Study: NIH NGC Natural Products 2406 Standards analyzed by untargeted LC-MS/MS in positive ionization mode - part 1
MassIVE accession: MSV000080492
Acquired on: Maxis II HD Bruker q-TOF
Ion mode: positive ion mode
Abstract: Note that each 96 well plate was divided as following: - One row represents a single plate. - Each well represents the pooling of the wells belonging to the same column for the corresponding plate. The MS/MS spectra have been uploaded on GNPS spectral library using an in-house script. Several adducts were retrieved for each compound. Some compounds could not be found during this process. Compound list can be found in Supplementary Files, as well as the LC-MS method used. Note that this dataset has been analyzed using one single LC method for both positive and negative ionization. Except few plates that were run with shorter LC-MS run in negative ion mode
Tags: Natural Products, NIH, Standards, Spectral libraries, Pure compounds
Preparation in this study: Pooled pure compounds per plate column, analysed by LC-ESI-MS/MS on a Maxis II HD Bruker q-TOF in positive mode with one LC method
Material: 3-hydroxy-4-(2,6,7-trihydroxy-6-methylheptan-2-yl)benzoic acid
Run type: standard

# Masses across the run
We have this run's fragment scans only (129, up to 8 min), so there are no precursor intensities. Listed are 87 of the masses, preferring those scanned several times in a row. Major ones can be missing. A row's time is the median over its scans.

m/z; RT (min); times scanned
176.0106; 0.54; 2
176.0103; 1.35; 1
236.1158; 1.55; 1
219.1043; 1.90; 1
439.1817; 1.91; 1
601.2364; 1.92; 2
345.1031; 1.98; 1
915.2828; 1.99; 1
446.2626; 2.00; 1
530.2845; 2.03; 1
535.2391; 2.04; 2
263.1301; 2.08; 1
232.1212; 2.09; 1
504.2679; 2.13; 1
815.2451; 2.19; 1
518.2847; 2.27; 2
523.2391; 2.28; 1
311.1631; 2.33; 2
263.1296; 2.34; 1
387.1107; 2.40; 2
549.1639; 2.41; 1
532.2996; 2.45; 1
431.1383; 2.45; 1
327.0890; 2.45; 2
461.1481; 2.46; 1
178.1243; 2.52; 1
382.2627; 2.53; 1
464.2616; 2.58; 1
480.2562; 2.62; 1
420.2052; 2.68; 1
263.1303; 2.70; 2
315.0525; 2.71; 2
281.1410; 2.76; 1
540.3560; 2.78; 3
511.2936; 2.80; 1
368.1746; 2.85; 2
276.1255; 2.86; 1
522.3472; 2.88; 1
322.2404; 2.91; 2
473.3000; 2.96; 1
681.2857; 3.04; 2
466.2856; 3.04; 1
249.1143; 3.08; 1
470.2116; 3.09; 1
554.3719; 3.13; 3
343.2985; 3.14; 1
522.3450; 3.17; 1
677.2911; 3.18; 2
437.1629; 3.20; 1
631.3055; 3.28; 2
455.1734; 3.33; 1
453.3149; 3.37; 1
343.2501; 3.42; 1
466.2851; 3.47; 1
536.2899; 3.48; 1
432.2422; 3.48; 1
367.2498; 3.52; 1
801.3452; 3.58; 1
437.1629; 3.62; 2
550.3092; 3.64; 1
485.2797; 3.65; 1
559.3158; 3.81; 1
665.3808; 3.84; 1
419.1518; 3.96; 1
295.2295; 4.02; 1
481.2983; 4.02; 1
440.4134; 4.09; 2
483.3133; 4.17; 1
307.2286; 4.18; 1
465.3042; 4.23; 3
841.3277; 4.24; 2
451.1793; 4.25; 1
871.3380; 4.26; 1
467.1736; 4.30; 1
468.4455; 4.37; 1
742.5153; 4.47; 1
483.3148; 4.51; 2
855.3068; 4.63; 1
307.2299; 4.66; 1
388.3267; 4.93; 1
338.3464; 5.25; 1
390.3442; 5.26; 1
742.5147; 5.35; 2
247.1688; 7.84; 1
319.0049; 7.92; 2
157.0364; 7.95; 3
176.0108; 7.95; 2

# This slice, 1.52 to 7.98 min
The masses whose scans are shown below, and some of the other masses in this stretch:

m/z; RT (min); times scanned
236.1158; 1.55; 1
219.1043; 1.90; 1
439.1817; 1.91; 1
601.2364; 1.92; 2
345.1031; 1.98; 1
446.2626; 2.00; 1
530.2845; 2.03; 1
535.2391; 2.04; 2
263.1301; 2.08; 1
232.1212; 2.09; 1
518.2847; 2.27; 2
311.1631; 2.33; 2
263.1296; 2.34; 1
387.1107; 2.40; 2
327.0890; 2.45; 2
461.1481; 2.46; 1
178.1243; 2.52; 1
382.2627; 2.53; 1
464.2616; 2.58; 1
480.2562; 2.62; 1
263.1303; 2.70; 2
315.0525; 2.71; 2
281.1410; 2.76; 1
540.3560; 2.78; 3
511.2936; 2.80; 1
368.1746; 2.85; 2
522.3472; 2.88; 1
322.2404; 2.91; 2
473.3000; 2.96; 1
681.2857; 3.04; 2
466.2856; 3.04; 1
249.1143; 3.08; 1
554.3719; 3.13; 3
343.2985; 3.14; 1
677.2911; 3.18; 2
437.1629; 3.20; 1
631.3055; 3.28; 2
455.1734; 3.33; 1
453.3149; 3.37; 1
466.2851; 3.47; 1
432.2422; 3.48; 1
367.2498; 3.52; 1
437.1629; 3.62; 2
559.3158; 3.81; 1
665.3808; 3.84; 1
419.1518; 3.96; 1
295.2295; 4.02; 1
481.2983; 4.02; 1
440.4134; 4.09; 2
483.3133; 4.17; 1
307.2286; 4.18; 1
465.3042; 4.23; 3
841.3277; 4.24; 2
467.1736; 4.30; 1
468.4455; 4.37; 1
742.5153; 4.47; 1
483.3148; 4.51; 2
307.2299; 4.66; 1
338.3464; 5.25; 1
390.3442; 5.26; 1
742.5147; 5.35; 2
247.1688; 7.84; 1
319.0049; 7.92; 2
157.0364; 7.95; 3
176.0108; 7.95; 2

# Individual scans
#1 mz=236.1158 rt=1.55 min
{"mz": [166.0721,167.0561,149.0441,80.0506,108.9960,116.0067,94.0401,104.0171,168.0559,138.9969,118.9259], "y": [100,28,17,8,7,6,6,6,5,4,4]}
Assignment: Ion C10H14N5O2+, likely [M+H]+ of C10H13N5O2; structure open.
Candidates for C10H13N5O2 [M+H]+, with the chance of each: 2-methoxy-9-(oxolan-2-yl)purin-6-amine, COc1nc(N)c2ncn(C3CCCO3)c2n1: 16%; something else: 84%

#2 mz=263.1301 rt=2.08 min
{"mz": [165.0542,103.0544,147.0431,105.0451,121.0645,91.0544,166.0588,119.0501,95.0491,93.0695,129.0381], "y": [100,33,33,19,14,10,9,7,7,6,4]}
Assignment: Ion formula C15H19O4+; adduct and structure open.

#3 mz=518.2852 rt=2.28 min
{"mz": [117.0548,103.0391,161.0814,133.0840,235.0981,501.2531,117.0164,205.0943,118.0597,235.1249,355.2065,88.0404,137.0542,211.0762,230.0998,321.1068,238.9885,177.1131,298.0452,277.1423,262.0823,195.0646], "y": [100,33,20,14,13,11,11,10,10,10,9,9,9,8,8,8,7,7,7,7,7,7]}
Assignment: Tentatively COC(=O)COCCOCCOCCOCCOCCOCCOCCOCCOCC(=O)O (C21H40O13, [M+NH4]+). Likely class: Carboxylic acids and derivatives. This scan alone may not settle the call.
Candidates for C21H40O13 [M+NH4]+, with the chance of each: COC(=O)COCCOCCOCCOCCOCCOCCOCCOCCOCC(=O)O: 60%; something else: 40%

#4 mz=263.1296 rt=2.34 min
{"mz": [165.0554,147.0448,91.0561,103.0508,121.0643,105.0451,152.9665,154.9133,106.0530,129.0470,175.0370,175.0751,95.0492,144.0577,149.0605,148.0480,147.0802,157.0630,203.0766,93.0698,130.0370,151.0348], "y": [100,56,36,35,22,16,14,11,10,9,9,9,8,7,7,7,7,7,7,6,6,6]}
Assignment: Fragment formulas: 165.0554 C9H9O3+, 147.0448 C9H7O2+, 91.0561 C7H7+. Ion formula C15H19O4+; adduct and structure open.

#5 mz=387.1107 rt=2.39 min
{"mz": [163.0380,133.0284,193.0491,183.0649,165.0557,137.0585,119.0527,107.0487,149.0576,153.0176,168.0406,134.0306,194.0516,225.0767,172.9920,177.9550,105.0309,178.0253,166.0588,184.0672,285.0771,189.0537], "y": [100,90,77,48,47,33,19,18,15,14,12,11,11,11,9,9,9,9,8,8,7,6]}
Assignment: Fragment formulas: 193.0491 C10H9O4+, 183.0649 C9H11O4+, 165.0557 C9H9O3+, 163.0380 C9H7O3+, 137.0585 C8H9O2+, 133.0284 C8H5O2+. Ion formula C20H19O8+; adduct and structure open.

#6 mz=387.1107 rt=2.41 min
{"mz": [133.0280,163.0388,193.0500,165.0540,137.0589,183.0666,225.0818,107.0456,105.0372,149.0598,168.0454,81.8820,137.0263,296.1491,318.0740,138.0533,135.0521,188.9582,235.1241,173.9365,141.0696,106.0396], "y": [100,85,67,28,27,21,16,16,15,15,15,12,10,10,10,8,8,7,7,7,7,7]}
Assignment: Ion formula C20H19O8+; adduct and structure open. This scan alone may not settle the call.

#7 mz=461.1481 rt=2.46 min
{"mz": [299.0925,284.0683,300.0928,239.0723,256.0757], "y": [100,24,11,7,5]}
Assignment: Fragments: 299.0925 C17H15O5+, 239.0723 C15H11O3+. Ion C23H25O10+, likely [M+H]+ of C23H24O10; structure open. Likely class: Isoflavonoids.
Candidates for C23H24O10 [M+H]+, with the chance of each: 6,4'-Dimethoxyisoflavone-7-glucoside, COc1ccc(-c2coc3cc(OC4OC(CO)C(O)C(O)C4O)c(OC)cc3c2=O)cc1: 10%; something else: 90%

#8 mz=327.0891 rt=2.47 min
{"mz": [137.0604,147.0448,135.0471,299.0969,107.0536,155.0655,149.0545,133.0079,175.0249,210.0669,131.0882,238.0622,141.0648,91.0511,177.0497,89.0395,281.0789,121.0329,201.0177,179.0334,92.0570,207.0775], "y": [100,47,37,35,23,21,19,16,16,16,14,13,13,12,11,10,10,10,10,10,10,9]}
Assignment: Peaks explained: 175.0249 C6H7O6+, 147.0448 C9H7O2+, 137.0604 C8H9O2+. Best ion formula, uncertain: C18H15O6+.

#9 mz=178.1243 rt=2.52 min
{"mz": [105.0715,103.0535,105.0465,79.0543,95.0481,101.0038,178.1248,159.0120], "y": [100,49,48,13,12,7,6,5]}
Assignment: Fragment formulas: 105.0715 C8H9+, 103.0535 C8H7+, 95.0481 C6H7O+, 79.0543 C6H7+. Ion formula C11H16NO+; adduct and structure open. Likely class: Benzene and substituted derivatives.

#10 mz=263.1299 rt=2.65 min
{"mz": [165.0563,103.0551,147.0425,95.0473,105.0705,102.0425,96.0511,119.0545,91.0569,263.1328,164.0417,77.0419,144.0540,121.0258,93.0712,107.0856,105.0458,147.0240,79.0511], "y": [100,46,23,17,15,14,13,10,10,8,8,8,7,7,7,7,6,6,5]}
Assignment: Fragment formulas: 165.0563 C9H9O3+, 147.0425 C9H7O2+, 105.0705 C8H9+, 103.0551 C8H7+, 95.0473 C6H7O+, 93.0712 C7H9+. Best ion formula, uncertain: C15H19O4+.

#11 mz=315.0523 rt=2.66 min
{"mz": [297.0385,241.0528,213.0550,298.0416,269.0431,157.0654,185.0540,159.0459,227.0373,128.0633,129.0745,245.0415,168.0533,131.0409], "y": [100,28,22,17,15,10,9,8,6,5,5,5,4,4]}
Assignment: Mass differences fit C2H2O3 to 241.0528. [M+H]+ of C16H10O7; a weak lead is Endocrocin, Cc1cc2c(c(O)c1C(=O)O)C(=O)c1c(O)cc(O)cc1C2=O or something close to it.

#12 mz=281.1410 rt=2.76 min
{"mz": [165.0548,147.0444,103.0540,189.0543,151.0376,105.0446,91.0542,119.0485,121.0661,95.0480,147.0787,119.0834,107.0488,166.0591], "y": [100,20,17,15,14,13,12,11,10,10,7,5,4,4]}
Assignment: Fragment formulas: 165.0548 C9H9O3+, 151.0376 C8H7O3+, 147.0444 C9H7O2+, 119.0485 C8H7O+, 103.0540 C8H7+, 91.0542 C7H7+. Ion formula C15H21O5+; adduct and structure open.
Candidates for C15H22O6 [M+H-H2O]+, with the chance of each: 11,12-dihydroxysydonic acid, CC(O)(CO)CCCC(C)(O)c1ccc(C(=O)O)cc1O: 22%; something else: 78%

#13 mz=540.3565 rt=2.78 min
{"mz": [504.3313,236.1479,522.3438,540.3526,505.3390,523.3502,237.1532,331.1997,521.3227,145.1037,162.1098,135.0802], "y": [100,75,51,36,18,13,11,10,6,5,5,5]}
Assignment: Mass differences fit H2O to 522.3438, 2 H2O to 504.3313. Peaks explained: 522.3438 C29H48NO7+, 504.3313 C29H46NO6+, 236.1479 C10H22NO5+, 135.0802 C9H11O+. Best ion formula, uncertain: C29H50NO8+.

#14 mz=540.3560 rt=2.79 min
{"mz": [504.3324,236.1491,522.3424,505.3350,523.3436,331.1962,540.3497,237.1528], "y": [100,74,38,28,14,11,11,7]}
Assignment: Mass differences fit H2O to 522.3424, 2 H2O to 504.3324. Assigned product ions: 522.3424 C29H48NO7+, 504.3324 C29H46NO6+, 236.1491 C10H22NO5+. Best ion formula, uncertain: C29H50NO8+.

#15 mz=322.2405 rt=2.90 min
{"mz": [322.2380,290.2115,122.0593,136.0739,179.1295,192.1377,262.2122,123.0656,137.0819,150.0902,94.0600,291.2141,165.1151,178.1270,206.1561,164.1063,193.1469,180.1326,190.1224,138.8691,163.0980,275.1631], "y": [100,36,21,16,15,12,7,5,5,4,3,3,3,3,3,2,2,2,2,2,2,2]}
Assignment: Assigned ions: 290.2115 C18H28NO2+, 122.0593 C7H8NO+. Ion C19H32NO3+, likely [M+H]+ of C19H31NO3; structure open.
Candidates for C19H31NO3 [M+H]+, with the chance of each: methyl 12-(5-hydroxy-6-methyl-2-pyridinyl)dodecanoate, COC(=O)CCCCCCCCCCCc1ccc(O)c(C)n1: 26%; something else: 74%

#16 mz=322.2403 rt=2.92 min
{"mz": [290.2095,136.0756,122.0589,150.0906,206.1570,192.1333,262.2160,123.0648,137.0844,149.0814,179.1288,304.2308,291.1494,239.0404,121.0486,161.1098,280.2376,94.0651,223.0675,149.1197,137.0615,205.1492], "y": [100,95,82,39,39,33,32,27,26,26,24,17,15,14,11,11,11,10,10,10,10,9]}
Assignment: Mass differences fit H2O to 304.2308. Peaks explained: 290.2095 C18H28NO2+, 150.0906 C9H12NO+, 136.0756 C8H10NO+, 122.0589 C7H8NO+. Best ion formula, uncertain: C19H32NO3+.
Candidates for C19H31NO3 [M+H]+, with the chance of each: methyl 12-(4-hydroxyanilino)dodecanoate, COC(=O)CCCCCCCCCCCNc1ccc(O)cc1: 7%; COc1ccc(CCCCCCC(=O)CCCCCO)nc1C (in silico): 4%; something else: 89%

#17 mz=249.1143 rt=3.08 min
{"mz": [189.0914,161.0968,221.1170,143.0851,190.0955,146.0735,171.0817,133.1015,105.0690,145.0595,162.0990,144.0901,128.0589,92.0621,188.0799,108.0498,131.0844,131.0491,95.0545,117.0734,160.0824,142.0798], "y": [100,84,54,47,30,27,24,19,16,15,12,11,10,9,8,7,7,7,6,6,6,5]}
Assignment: Assigned product ions: 189.0914 C12H13O2+, 161.0968 C11H13O+. Ion formula C14H17O4+; adduct and structure open.

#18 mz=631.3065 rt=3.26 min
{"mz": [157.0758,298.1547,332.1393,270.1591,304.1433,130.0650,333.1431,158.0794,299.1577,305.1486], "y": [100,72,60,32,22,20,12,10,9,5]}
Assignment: Fragment formulas: 298.1547 C17H20N3O2+, 157.0758 C10H9N2+, 130.0650 C9H8N+. Best ion formula, uncertain: C37H39N6O4+. Likely class: Indoles and derivatives.

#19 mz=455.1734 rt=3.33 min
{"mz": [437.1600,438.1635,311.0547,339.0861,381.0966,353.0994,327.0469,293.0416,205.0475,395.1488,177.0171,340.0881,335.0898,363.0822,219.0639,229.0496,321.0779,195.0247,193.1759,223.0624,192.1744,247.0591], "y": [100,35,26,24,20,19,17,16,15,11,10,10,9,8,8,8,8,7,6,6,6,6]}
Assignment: Mass differences fit H2O to 437.1600, C2H4O2 to 395.1488. Best ion formula, uncertain: C25H27O8+.

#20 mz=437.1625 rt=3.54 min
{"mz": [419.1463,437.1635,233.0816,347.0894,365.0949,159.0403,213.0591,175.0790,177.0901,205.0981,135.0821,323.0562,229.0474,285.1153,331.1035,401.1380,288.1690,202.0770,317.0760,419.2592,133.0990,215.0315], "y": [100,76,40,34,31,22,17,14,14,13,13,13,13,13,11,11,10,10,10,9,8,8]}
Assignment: Mass differences fit 2 H2O to 401.1380. Ion C25H25O7+, likely [M+H]+ of C25H24O7; structure open. This scan alone may not settle the call.
Candidates for C25H24O7 [M+H]+, with the chance of each: Erysenegalensein J, CC(C)=CCc1c2c(c(O)c3c1OC1Oc4cc(O)ccc4C1(O)C3=O)C=CC(C)(C)O2: 34%; something else: 66%

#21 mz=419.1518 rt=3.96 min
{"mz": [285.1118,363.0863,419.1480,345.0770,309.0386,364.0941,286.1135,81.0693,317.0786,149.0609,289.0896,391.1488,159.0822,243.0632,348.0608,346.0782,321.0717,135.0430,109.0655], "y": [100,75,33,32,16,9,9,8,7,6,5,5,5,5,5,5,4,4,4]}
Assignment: Assigned product ions: 363.0863 C21H15O6+, 285.1118 C17H17O4+. Ion formula C25H23O6+; adduct and structure open.

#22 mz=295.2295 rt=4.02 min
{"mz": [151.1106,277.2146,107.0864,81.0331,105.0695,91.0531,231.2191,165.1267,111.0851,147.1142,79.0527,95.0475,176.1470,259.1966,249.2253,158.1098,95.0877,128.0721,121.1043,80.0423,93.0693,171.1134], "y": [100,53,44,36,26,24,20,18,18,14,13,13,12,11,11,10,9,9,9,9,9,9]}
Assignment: Assigned ions: 277.2146 C18H29O2+, 151.1106 C10H15O+, 107.0864 C8H11+, 105.0695 C8H9+, 91.0531 C7H7+, 81.0331 C5H5O+. Ion formula C18H31O3+; adduct and structure open.

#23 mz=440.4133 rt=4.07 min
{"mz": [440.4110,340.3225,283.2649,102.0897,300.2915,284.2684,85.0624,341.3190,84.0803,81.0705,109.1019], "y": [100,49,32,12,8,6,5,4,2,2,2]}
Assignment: Fragment formulas: 340.3225 C21H42NO2+, 283.2649 C18H35O2+. Ion C27H54NO3+, likely [M+H]+ of C27H53NO3; structure open.
Candidates for C27H53NO3 [M+H]+, with the chance of each: CCCCCCCCCCCCCCCC(=O)OCCN1C(C)(C)CC(O)CC1(C)C (in silico): 20%; something else: 80%

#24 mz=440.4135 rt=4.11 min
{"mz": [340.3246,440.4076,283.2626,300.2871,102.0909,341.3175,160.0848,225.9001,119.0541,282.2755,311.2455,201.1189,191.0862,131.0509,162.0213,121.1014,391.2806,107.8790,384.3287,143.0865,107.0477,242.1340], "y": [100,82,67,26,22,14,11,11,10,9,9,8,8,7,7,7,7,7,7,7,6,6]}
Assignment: Assigned ions: 340.3246 C21H42NO2+, 300.2871 C18H38NO2+, 283.2626 C18H35O2+, 102.0909 C5H12NO+. Ion C27H54NO3+, likely [M+H]+ of C27H53NO3; structure open.
Candidates for C27H53NO3 [M+H]+, with the chance of each: CCCCCCCCCCCCCCCC(=O)OCCN1C(C)(C)CC(O)CC1(C)C (in silico): 21%; something else: 79%

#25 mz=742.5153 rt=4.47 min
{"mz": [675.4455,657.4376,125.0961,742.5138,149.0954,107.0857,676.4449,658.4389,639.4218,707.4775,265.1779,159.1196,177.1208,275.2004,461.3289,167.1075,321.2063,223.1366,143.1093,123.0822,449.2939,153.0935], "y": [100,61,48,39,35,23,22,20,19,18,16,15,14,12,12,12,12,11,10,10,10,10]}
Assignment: Mass differences fit H2O + NH3 to 707.4775. Fragment formulas: 675.4455 C39H63O9+, 657.4376 C39H61O8+, 149.0954 C10H13O+, 125.0961 C8H13O+. Best ion formula, uncertain: C40H72NO11+.

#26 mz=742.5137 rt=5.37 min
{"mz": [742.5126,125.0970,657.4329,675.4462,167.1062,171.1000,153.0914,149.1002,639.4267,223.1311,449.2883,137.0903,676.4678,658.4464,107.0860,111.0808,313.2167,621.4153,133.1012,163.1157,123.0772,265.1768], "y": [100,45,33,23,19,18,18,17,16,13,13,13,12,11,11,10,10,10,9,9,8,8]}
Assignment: Assigned product ions: 657.4329 C39H61O8+, 125.0970 C8H13O+. Best ion formula, uncertain: C40H72NO11+.

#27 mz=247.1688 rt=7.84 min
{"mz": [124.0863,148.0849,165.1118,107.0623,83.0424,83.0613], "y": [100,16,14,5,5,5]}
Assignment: Fragment formulas: 165.1118 C8H13N4+, 124.0863 C6H10N3+. Best ion formula, uncertain: C12H19N6+.

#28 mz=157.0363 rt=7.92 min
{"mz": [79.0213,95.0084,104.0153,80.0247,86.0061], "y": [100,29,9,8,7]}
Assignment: Ion formula C4H13O2S2+; adduct and structure open.

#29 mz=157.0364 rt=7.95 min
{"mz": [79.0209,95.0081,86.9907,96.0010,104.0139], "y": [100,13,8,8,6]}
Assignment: Ion formula C4H13O2S2+; adduct and structure open. This scan alone may not settle the call.

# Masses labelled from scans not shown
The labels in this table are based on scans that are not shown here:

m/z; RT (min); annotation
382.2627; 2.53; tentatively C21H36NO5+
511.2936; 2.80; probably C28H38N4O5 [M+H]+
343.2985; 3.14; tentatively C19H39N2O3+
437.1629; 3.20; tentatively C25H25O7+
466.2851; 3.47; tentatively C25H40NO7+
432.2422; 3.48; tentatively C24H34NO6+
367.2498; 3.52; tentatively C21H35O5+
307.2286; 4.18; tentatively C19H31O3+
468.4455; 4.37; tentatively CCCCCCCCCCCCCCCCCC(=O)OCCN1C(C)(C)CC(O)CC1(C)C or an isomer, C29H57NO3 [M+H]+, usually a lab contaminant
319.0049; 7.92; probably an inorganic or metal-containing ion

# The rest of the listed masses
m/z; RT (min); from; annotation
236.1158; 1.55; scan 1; probably C10H13N5O2 [M+H]+
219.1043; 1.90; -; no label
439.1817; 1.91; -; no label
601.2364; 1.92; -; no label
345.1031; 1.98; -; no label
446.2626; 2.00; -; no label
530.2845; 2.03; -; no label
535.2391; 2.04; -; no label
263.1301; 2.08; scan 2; C15H19O4+
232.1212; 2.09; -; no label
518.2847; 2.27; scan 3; tentatively COC(=O)COCCOCCOCCOCCOCCOCCOCCOCCOCC(=O)O, C21H40O13 [M+NH4]+, usually a lab contaminant
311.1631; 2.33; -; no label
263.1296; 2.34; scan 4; C15H19O4+
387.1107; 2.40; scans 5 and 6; C20H19O8+
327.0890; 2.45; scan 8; tentatively C18H15O6+
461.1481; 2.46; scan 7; probably C23H24O10 [M+H]+
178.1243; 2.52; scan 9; C11H16NO+
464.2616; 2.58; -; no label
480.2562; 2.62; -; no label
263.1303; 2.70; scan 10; tentatively C15H19O4+
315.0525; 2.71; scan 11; tentatively Endocrocin or an isomer, C16H10O7 [M+H]+
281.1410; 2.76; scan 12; C15H21O5+
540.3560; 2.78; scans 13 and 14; tentatively C29H50NO8+
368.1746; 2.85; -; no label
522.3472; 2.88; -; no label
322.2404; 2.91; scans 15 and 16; probably C19H31NO3 [M+H]+
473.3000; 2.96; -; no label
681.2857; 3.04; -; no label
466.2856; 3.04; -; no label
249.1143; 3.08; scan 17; C14H17O4+
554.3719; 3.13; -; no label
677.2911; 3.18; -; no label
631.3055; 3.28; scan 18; tentatively C37H39N6O4+
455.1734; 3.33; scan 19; tentatively C25H27O8+
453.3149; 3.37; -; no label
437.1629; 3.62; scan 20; probably C25H24O7 [M+H]+
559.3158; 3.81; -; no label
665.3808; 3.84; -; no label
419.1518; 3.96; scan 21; C25H23O6+
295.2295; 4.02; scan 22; C18H31O3+
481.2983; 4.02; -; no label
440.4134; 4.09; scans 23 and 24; probably C27H53NO3 [M+H]+
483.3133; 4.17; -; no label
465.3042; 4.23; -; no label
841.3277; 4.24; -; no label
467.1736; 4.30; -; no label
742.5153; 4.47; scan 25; tentatively C40H72NO11+
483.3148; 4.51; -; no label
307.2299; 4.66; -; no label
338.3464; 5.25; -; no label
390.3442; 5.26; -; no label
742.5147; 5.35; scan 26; tentatively C40H72NO11+
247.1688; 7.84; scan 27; tentatively C12H19N6+
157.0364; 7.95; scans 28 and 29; C4H13O2S2+
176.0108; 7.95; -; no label